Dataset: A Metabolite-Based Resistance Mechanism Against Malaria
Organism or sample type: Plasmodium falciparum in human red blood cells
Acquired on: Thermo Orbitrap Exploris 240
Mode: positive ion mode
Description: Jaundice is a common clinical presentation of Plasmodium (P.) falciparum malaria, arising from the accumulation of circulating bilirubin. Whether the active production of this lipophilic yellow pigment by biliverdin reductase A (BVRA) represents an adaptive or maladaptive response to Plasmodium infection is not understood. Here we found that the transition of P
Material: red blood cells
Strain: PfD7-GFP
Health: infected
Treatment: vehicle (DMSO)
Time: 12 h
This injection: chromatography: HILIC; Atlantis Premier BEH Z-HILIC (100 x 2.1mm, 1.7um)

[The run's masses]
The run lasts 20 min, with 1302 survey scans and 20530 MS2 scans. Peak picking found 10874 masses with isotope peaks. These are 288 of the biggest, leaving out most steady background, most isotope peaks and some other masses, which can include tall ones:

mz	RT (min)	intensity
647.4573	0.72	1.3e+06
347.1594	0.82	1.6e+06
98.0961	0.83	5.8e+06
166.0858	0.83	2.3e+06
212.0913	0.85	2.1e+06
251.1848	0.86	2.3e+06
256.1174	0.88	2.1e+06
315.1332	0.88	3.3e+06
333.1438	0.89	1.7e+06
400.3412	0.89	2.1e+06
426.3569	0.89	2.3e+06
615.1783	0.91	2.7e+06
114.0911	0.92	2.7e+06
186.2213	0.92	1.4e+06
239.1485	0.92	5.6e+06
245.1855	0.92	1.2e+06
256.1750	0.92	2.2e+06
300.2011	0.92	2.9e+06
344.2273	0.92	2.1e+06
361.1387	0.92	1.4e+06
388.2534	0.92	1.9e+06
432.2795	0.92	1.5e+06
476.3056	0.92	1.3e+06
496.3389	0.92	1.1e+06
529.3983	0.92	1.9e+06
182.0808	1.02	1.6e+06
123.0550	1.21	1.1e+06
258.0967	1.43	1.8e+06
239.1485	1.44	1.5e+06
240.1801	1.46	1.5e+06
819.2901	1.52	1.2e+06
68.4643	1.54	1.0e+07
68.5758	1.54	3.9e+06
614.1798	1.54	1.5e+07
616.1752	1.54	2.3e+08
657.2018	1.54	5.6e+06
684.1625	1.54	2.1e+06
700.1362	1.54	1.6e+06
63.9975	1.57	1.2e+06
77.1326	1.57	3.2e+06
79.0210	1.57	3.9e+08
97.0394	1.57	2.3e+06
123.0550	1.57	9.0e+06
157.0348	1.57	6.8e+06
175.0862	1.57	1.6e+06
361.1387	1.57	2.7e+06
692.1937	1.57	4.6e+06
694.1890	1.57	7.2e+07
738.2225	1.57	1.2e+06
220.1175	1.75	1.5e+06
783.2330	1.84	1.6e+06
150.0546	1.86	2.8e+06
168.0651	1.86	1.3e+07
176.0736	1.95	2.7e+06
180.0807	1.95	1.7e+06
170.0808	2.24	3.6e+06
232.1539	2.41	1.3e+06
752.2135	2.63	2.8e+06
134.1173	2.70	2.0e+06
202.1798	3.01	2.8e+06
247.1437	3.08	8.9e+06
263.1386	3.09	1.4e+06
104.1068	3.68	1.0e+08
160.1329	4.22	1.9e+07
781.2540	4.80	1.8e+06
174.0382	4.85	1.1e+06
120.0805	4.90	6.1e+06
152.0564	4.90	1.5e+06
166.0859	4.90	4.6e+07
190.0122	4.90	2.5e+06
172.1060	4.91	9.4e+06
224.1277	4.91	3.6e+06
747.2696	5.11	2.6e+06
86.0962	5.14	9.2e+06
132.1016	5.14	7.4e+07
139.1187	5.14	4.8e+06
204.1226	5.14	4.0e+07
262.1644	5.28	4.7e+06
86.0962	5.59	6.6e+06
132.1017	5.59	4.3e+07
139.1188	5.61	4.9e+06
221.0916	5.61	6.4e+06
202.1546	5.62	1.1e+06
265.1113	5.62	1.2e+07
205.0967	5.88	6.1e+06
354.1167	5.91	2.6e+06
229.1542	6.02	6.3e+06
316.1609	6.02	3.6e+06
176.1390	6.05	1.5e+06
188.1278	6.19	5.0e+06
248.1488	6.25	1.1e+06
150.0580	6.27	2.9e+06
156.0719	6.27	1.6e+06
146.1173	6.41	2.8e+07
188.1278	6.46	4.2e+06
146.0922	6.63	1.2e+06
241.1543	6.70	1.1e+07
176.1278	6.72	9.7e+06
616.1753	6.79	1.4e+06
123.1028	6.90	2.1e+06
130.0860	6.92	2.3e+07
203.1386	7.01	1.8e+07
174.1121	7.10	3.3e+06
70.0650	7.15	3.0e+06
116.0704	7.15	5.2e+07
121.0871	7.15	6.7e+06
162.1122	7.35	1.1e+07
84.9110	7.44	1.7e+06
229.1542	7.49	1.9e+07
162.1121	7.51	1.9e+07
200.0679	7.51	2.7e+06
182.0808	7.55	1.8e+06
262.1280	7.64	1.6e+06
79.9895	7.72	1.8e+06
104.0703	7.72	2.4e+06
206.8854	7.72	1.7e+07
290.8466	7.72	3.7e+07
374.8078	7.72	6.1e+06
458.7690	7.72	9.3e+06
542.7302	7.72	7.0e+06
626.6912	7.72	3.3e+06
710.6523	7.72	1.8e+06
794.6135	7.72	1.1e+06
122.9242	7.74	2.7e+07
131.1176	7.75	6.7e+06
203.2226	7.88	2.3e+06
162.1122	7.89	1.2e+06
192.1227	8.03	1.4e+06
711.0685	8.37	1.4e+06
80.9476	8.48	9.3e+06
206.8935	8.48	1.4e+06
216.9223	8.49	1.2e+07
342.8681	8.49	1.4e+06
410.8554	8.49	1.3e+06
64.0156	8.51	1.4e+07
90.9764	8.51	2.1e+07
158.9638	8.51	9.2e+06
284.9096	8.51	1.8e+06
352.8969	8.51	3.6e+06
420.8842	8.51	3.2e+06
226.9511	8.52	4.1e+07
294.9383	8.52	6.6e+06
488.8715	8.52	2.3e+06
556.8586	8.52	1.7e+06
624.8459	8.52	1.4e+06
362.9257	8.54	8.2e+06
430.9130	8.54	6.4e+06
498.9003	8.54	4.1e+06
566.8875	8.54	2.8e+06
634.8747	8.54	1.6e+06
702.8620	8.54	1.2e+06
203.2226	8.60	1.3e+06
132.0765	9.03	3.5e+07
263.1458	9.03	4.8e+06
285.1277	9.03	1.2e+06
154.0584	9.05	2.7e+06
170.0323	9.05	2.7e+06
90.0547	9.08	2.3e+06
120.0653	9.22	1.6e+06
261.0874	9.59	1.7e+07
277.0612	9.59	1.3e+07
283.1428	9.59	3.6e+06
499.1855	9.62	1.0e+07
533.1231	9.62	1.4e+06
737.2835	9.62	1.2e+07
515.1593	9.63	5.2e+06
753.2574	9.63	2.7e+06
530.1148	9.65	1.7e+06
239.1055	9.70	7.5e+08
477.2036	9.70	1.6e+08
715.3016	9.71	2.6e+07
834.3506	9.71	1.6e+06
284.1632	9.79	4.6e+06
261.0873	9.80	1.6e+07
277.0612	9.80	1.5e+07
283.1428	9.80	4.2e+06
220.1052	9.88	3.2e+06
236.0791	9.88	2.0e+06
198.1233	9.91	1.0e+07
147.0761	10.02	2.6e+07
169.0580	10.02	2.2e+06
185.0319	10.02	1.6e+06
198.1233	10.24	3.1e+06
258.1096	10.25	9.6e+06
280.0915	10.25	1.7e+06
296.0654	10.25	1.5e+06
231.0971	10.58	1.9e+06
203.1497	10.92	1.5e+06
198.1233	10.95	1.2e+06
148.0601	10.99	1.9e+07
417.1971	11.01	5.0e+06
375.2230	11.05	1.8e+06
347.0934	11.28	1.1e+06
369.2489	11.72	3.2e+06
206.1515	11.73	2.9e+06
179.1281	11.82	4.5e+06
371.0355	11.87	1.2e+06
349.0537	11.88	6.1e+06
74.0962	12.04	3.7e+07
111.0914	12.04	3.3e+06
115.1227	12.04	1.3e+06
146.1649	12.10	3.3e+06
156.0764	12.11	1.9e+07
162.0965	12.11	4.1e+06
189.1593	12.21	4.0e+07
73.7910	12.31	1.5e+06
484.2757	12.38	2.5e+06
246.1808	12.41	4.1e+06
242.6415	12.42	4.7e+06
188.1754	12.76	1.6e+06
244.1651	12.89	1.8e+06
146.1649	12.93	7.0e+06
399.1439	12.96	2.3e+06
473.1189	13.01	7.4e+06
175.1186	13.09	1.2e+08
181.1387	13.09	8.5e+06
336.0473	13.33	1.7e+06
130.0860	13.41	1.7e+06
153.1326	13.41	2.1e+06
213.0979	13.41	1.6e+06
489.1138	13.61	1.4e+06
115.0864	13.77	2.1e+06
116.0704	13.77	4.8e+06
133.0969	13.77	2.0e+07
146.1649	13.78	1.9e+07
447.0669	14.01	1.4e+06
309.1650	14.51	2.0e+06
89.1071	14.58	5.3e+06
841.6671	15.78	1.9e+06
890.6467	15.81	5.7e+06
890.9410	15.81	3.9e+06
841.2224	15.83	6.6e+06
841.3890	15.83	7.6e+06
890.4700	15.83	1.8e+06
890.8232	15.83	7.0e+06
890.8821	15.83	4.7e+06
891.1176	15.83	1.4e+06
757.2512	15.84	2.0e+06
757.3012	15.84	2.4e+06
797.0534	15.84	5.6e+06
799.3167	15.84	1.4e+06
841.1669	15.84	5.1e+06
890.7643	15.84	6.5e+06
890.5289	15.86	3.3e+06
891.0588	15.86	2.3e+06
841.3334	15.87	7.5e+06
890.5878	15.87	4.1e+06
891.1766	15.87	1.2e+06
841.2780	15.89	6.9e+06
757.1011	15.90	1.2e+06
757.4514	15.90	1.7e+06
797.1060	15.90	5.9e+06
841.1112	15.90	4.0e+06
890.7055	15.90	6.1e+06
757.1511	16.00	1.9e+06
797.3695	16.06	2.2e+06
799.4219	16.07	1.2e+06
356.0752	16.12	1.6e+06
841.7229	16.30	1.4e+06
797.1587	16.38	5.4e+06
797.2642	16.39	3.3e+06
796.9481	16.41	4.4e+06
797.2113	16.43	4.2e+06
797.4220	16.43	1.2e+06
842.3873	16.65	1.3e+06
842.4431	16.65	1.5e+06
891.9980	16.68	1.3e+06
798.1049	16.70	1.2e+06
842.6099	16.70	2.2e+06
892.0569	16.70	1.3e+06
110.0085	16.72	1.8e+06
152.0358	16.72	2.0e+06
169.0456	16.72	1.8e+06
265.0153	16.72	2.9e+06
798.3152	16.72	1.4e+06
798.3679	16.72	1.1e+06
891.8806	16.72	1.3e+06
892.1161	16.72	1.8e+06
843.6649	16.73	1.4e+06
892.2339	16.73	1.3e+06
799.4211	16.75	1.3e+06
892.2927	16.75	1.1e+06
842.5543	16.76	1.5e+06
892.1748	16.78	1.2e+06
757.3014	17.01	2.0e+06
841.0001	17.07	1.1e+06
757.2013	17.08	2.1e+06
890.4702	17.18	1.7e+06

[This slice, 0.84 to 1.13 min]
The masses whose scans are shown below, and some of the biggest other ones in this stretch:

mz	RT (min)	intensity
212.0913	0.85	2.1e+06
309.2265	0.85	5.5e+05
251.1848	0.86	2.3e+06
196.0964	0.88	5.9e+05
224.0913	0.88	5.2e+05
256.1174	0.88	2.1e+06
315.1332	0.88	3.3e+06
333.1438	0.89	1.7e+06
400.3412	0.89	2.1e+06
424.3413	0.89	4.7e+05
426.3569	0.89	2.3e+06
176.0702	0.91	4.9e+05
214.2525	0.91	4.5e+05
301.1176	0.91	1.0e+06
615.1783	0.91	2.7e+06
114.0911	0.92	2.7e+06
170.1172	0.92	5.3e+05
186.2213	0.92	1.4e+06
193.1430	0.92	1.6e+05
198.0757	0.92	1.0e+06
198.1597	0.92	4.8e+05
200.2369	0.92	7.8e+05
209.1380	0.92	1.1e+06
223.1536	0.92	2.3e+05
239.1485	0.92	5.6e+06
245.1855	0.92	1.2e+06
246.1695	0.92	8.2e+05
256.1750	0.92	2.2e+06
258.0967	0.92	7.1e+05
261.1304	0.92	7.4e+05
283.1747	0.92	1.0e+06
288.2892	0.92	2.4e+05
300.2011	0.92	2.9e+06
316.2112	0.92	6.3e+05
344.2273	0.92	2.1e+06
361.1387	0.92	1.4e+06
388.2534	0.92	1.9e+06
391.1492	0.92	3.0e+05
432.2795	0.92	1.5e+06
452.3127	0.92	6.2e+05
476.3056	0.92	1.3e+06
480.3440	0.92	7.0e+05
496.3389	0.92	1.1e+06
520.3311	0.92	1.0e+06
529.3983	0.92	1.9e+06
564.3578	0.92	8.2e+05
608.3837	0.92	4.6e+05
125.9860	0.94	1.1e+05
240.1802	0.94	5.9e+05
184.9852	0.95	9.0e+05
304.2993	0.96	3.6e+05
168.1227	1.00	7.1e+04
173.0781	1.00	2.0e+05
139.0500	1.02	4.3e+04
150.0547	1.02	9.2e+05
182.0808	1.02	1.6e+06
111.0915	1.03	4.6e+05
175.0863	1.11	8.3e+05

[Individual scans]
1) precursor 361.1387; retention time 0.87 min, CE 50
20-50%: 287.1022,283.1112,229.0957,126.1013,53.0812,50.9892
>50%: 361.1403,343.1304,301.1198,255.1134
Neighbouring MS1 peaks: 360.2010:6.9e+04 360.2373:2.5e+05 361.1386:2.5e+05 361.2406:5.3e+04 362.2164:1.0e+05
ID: Tentative composition C18H21N2O6+.

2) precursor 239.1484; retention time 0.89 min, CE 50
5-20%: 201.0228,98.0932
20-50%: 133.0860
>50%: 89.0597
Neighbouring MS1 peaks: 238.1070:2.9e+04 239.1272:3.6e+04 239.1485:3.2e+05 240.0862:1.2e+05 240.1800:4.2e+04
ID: Tentatively pentaethylene glycol, OCCOCCOCCOCCOCCO (C10H22O6, [M+H]+).
Candidates for C10H22O6 [M+H]+, with the chance of each:
pentaethylene glycol, OCCOCCOCCOCCOCCO: 0.52
something else: 0.48
Peak formulas, by exact mass:
89.0597 C4H9O2+
133.0860 C6H13O3+

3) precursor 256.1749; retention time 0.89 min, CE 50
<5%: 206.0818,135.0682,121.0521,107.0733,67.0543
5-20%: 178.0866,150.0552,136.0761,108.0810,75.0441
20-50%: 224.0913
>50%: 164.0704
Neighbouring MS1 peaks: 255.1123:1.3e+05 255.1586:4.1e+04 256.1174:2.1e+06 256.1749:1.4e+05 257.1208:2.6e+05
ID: Appears at about the same time as scan 2, and together they fit one molecule, C10H22O6, as [M+H]+ there and [M+NH4]+ here. That would make the ion C10H26NO6+.

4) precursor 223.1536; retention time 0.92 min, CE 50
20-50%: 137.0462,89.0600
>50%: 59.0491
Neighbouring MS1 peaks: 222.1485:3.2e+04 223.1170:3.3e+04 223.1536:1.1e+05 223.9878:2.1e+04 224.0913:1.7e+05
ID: Likely formula C10H22O5 ([M+H]+, ion C10H23O5+).
Candidates for C10H22O5 [M+H]+, with the chance of each:
Tetraglyme, COCCOCCOCCOCCOC: 0.15
CCC(CO)(CO)COCC(O)CCO (in silico): 0.03
something else: 0.82
Peak formulas, by exact mass:
59.0491 C3H7O+
89.0600 C4H9O2+

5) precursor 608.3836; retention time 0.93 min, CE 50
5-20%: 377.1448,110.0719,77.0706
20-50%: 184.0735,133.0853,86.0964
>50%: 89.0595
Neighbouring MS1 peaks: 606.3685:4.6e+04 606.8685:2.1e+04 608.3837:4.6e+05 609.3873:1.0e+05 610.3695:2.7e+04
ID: Low-mass fragments fit 89.0595 C4H9O2+, 86.0964 C5H12N+, 77.0706 C2H9N2O+.

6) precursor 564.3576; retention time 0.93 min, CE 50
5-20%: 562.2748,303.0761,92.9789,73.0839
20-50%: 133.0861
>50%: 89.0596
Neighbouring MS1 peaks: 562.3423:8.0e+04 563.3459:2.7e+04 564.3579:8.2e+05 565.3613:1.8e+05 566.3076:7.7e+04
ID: Likely dodecaethylene glycol, OCCOCCOCCOCCOCCOCCOCCOCCOCCOCCOCCOCCO (C24H50O13, [M+NH4]+).
Candidates for C24H50O13 [M+NH4]+, with the chance of each:
dodecaethylene glycol, OCCOCCOCCOCCOCCOCCOCCOCCOCCOCCOCCOCCO: 0.77
something else: 0.23
Peak formulas, by exact mass:
89.0596 C4H9O2+
133.0861 C6H13O3+

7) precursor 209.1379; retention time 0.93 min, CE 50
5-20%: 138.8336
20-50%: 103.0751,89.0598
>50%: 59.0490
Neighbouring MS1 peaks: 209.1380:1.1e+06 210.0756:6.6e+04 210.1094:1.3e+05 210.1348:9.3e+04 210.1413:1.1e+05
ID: Likely COCCOCCOCCOCCO (C9H20O5, [M+H]+).
Candidates for C9H20O5 [M+H]+, with the chance of each:
COCCOCCOCCOCCO: 0.79
something else: 0.21
Peak formulas, by exact mass:
59.0490 C3H7O+
89.0598 C4H9O2+
103.0751 C5H11O2+

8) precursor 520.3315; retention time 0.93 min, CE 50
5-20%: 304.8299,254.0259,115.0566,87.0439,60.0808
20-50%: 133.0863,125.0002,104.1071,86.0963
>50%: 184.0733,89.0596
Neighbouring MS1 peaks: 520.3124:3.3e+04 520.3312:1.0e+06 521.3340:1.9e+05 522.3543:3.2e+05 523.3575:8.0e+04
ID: Low-mass fragments fit 104.1071 C5H14NO+, 89.0596 C4H9O2+, 87.0439 C4H7O2+, 86.0963 C5H12N+, 60.0808 C3H10N+.

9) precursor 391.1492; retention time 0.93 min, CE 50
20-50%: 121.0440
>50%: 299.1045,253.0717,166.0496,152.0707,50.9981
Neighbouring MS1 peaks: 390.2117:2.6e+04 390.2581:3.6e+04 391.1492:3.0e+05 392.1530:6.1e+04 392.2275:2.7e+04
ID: Composition C19H23N2O7+; not identified further. A better scan would help confirm this.

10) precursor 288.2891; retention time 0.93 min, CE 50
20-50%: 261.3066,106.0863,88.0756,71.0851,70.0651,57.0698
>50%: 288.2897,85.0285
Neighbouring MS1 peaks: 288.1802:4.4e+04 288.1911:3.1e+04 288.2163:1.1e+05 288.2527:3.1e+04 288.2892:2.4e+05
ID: Composition C17H38NO2+; not identified further. The spectrum may be mixed.
Peak formulas, by exact mass:
57.0698 C4H9+
71.0851 C5H11+
288.2897 precursor

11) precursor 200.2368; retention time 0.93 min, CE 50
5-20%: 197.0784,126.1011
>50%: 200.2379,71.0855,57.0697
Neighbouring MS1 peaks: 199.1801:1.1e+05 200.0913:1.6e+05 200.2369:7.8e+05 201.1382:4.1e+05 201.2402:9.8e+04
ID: Composition C13H30N+; not identified further.
Peak formulas, by exact mass:
57.0697 C4H9+
71.0855 C5H11+
200.2379 precursor

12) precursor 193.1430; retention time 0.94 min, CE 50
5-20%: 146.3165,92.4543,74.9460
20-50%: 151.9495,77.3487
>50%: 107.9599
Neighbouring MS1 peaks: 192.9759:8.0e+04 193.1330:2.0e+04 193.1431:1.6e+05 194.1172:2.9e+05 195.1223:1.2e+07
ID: Composition C9H21O4+; not identified further. A better scan would help confirm this. Much of the strong signal is not assigned to this ion.

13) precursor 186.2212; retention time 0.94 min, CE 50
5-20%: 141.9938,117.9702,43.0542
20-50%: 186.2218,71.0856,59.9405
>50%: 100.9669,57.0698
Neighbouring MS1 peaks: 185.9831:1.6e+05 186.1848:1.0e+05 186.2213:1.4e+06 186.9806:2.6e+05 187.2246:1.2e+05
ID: Tentative composition C12H28N+.
Peak formulas, by exact mass:
43.0542 C3H7+
57.0698 C4H9+
71.0856 C5H11+
186.2218 precursor

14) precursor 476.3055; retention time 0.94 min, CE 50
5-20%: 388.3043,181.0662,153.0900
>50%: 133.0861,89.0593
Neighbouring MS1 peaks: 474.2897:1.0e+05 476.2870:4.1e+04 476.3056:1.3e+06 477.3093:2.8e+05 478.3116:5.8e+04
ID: Likely decaethylene glycol, OCCOCCOCCOCCOCCOCCOCCOCCOCCOCCO (C20H42O11, [M+NH4]+).
Candidates for C20H42O11 [M+NH4]+, with the chance of each:
decaethylene glycol, OCCOCCOCCOCCOCCOCCOCCOCCOCCOCCO: 0.83
something else: 0.17
Peak formulas, by exact mass:
89.0593 C4H9O2+
133.0861 C6H13O3+
153.0900 C9H13O2+

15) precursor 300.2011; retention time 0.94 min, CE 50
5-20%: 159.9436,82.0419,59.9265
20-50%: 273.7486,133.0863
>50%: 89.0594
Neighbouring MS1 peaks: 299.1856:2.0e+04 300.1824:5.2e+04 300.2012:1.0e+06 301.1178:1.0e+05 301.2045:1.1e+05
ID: Tentatively Hexaethylene glycol, OCCOCCOCCOCCOCCOCCO (C12H26O7, [M+NH4]+).
Candidates for C12H26O7 [M+NH4]+, with the chance of each:
Hexaethylene glycol, OCCOCCOCCOCCOCCOCCO: 0.61
something else: 0.39
Peak formulas, by exact mass:
89.0594 C4H9O2+
133.0863 C6H13O3+

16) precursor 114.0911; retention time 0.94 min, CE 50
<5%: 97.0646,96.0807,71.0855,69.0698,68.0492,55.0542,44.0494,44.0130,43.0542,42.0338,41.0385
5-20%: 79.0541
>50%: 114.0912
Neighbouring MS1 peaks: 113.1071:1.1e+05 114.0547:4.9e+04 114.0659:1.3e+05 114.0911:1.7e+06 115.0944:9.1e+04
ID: Likely Caprolactam, OC1=NCCCCC1 (C6H11NO, [M+H]+).
Candidates for C6H11NO [M+H]+, with the chance of each:
Caprolactam, OC1=NCCCCC1: 0.80
Cyclohexanone oxime, ON=C1CCCCC1: 0.09
something else: 0.11
Peak formulas, by exact mass:
41.0385 C3H5+ loss of C3H7NO
42.0338 C2H4N+ loss of C4H8O
43.0542 C3H7+ loss of C3H5NO
44.0130 CH2NO+ loss of C5H10
44.0494 C2H6N+ loss of C4H6O
55.0542 C4H7+ loss of C2H5NO
68.0492 C4H6N+ loss of C2H6O
69.0698 C5H9+ loss of CH3NO
71.0855 C5H11+ loss of HNCO
79.0541 C6H7+ loss of H2O + NH3
96.0807 C6H10N+ loss of H2O
97.0646 C6H9O+ loss of NH3
114.0912 precursor

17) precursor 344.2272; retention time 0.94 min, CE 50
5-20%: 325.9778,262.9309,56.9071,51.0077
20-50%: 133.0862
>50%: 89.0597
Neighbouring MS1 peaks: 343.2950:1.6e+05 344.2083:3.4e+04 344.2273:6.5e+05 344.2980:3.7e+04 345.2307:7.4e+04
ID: Tentatively heptaethylene glycol, OCCOCCOCCOCCOCCOCCOCCO (C14H30O8, [M+NH4]+).
Candidates for C14H30O8 [M+NH4]+, with the chance of each:
heptaethylene glycol, OCCOCCOCCOCCOCCOCCOCCO: 0.69
something else: 0.31
Peak formulas, by exact mass:
89.0597 C4H9O2+
133.0862 C6H13O3+

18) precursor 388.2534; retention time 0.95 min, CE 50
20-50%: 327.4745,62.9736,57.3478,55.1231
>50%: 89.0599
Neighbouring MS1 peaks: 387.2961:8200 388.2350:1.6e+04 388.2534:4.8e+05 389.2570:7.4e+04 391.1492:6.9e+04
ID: Likely Octaethylene glycol, OCCOCCOCCOCCOCCOCCOCCOCCO (C16H34O9, [M+NH4]+). A better scan would help confirm this.
Candidates for C16H34O9 [M+NH4]+, with the chance of each:
Octaethylene glycol, OCCOCCOCCOCCOCCOCCOCCOCCO: 0.85
something else: 0.15
Peak formulas, by exact mass:
89.0599 C4H9O2+

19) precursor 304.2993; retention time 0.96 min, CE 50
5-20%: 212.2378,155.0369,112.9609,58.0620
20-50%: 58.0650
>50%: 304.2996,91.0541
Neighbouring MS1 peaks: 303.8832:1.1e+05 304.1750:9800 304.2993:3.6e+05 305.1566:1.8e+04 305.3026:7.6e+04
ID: Benzododecinium, CCCCCCCCCCCC[N+](C)(C)Cc1ccccc1 or a close isomer (C21H38N, [M]+).
Peak formulas, by exact mass:
58.0650 C3H8N+
91.0541 C7H7+
212.2378 C14H30N+ loss of C7H8
304.2996 precursor

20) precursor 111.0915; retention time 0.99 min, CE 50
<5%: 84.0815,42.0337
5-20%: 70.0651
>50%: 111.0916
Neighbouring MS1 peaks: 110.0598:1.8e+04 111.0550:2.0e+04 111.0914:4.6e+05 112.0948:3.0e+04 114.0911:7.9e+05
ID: Composition C6H11N2+; not identified further.
Peak formulas, by exact mass:
42.0337 C2H4N+ loss of C4H7N
70.0651 C4H8N+ loss of C2H3N
84.0815 C5H10N+ loss of HCN
111.0916 precursor

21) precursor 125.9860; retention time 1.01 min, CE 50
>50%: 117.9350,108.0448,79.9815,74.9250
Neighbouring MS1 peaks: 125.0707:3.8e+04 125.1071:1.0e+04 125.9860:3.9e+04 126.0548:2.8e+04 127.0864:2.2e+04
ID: Likely inorganic or metal-containing ion. The spectrum may be mixed.

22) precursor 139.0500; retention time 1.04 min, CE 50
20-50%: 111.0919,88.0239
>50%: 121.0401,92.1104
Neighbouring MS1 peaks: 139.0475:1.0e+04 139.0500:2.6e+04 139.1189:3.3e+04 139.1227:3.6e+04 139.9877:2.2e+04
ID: Likely formula C6H6N2O2 ([M+H]+, ion C6H7N2O2+). The spectrum may be mixed.

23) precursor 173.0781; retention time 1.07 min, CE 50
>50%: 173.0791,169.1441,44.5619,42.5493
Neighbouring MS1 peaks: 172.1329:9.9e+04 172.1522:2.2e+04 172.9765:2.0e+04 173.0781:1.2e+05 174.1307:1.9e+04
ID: Composition C6H14NaO4+; not identified further. Another ion of the same compound would help confirm this. Much of the strong signal is not assigned to this ion.

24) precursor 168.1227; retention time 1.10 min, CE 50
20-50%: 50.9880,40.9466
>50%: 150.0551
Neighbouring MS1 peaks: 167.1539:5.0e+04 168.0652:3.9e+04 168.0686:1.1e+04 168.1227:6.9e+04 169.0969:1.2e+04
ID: Tentative composition C6H18NO4+. A better scan would help confirm this. Much of the strong signal is not assigned to this ion. The spectrum may be mixed.

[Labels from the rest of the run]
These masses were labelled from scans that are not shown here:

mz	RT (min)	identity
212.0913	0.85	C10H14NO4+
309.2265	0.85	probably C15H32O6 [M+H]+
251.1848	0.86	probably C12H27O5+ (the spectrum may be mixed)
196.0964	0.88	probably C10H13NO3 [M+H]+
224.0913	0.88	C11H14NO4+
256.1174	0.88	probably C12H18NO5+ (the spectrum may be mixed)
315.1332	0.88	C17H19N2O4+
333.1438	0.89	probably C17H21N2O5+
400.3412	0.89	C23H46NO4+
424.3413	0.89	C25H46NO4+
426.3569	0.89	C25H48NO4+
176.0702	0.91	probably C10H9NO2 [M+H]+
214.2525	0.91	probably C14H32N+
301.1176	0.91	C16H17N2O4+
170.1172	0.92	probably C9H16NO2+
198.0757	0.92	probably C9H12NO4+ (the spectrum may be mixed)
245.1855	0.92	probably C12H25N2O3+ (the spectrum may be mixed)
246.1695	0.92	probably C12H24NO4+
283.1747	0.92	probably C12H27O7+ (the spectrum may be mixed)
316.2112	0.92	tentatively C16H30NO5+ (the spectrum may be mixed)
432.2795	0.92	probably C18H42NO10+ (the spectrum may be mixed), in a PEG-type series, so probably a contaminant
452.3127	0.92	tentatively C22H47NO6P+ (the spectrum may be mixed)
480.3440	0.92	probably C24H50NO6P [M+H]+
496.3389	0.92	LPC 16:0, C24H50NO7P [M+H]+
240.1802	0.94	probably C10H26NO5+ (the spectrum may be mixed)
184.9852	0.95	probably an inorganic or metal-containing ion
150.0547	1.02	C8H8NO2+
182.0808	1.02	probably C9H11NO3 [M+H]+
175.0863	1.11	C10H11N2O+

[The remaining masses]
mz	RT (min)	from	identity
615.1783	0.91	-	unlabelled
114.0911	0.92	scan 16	likely Caprolactam, C6H11NO [M+H]+, usually a lab contaminant
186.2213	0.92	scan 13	tentatively C12H28N+
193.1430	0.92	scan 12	probably C9H21O4+ (the spectrum may be mixed)
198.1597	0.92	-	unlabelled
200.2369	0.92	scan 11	C13H30N+
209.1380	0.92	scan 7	likely COCCOCCOCCOCCO, C9H20O5 [M+H]+, usually a lab contaminant
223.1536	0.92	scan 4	probably C10H22O5 [M+H]+
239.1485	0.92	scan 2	tentatively pentaethylene glycol, C10H22O6 [M+H]+, usually a lab contaminant
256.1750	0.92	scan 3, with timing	probably [M+NH4]+ of the molecule that gives 239.1485 (tentatively pentaethylene glycol), usually a lab contaminant
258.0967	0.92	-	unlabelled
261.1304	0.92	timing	probably [M+Na]+ of the molecule that gives 239.1485 (tentatively pentaethylene glycol), usually a lab contaminant
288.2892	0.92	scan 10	C17H38NO2+ (the spectrum may be mixed)
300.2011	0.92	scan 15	tentatively Hexaethylene glycol, C12H26O7 [M+NH4]+, usually a lab contaminant
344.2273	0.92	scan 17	tentatively heptaethylene glycol, C14H30O8 [M+NH4]+, usually a lab contaminant
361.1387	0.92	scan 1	tentatively C18H21N2O6+
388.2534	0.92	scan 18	likely Octaethylene glycol, C16H34O9 [M+NH4]+, usually a lab contaminant
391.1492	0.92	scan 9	probably C19H23N2O7+
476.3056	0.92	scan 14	likely decaethylene glycol, C20H42O11 [M+NH4]+, usually a lab contaminant
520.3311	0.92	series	probably an ethoxylated polymer, one of a series 44.026 Da apart in neutral mass
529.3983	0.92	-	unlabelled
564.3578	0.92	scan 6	likely dodecaethylene glycol, C24H50O13 [M+NH4]+, usually a lab contaminant
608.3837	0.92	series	probably an ethoxylated polymer, one of a series 44.026 Da apart in neutral mass
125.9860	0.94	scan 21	probably an inorganic or metal-containing ion
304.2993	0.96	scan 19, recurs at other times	Benzododecinium or an isomer, C21H38N [M]+, usually a lab contaminant (perhaps background, or a peak's tail)
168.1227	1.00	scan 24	tentatively C6H18NO4+ (the spectrum may be mixed)
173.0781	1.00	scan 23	probably C6H14NaO4+ (the spectrum may be mixed)
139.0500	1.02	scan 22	probably C6H6N2O2 [M+H]+ (the spectrum may be mixed)
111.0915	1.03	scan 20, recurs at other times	C6H11N2+ (perhaps background, or a peak's tail)

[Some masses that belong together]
- At 0.92 min, 3 masses probably come from one molecule, tentatively pentaethylene glycol (C10H22O6), usually a lab contaminant: 239.1485 [M+H]+, 261.1304 [M+Na]+ and 256.1750 [M+NH4]+.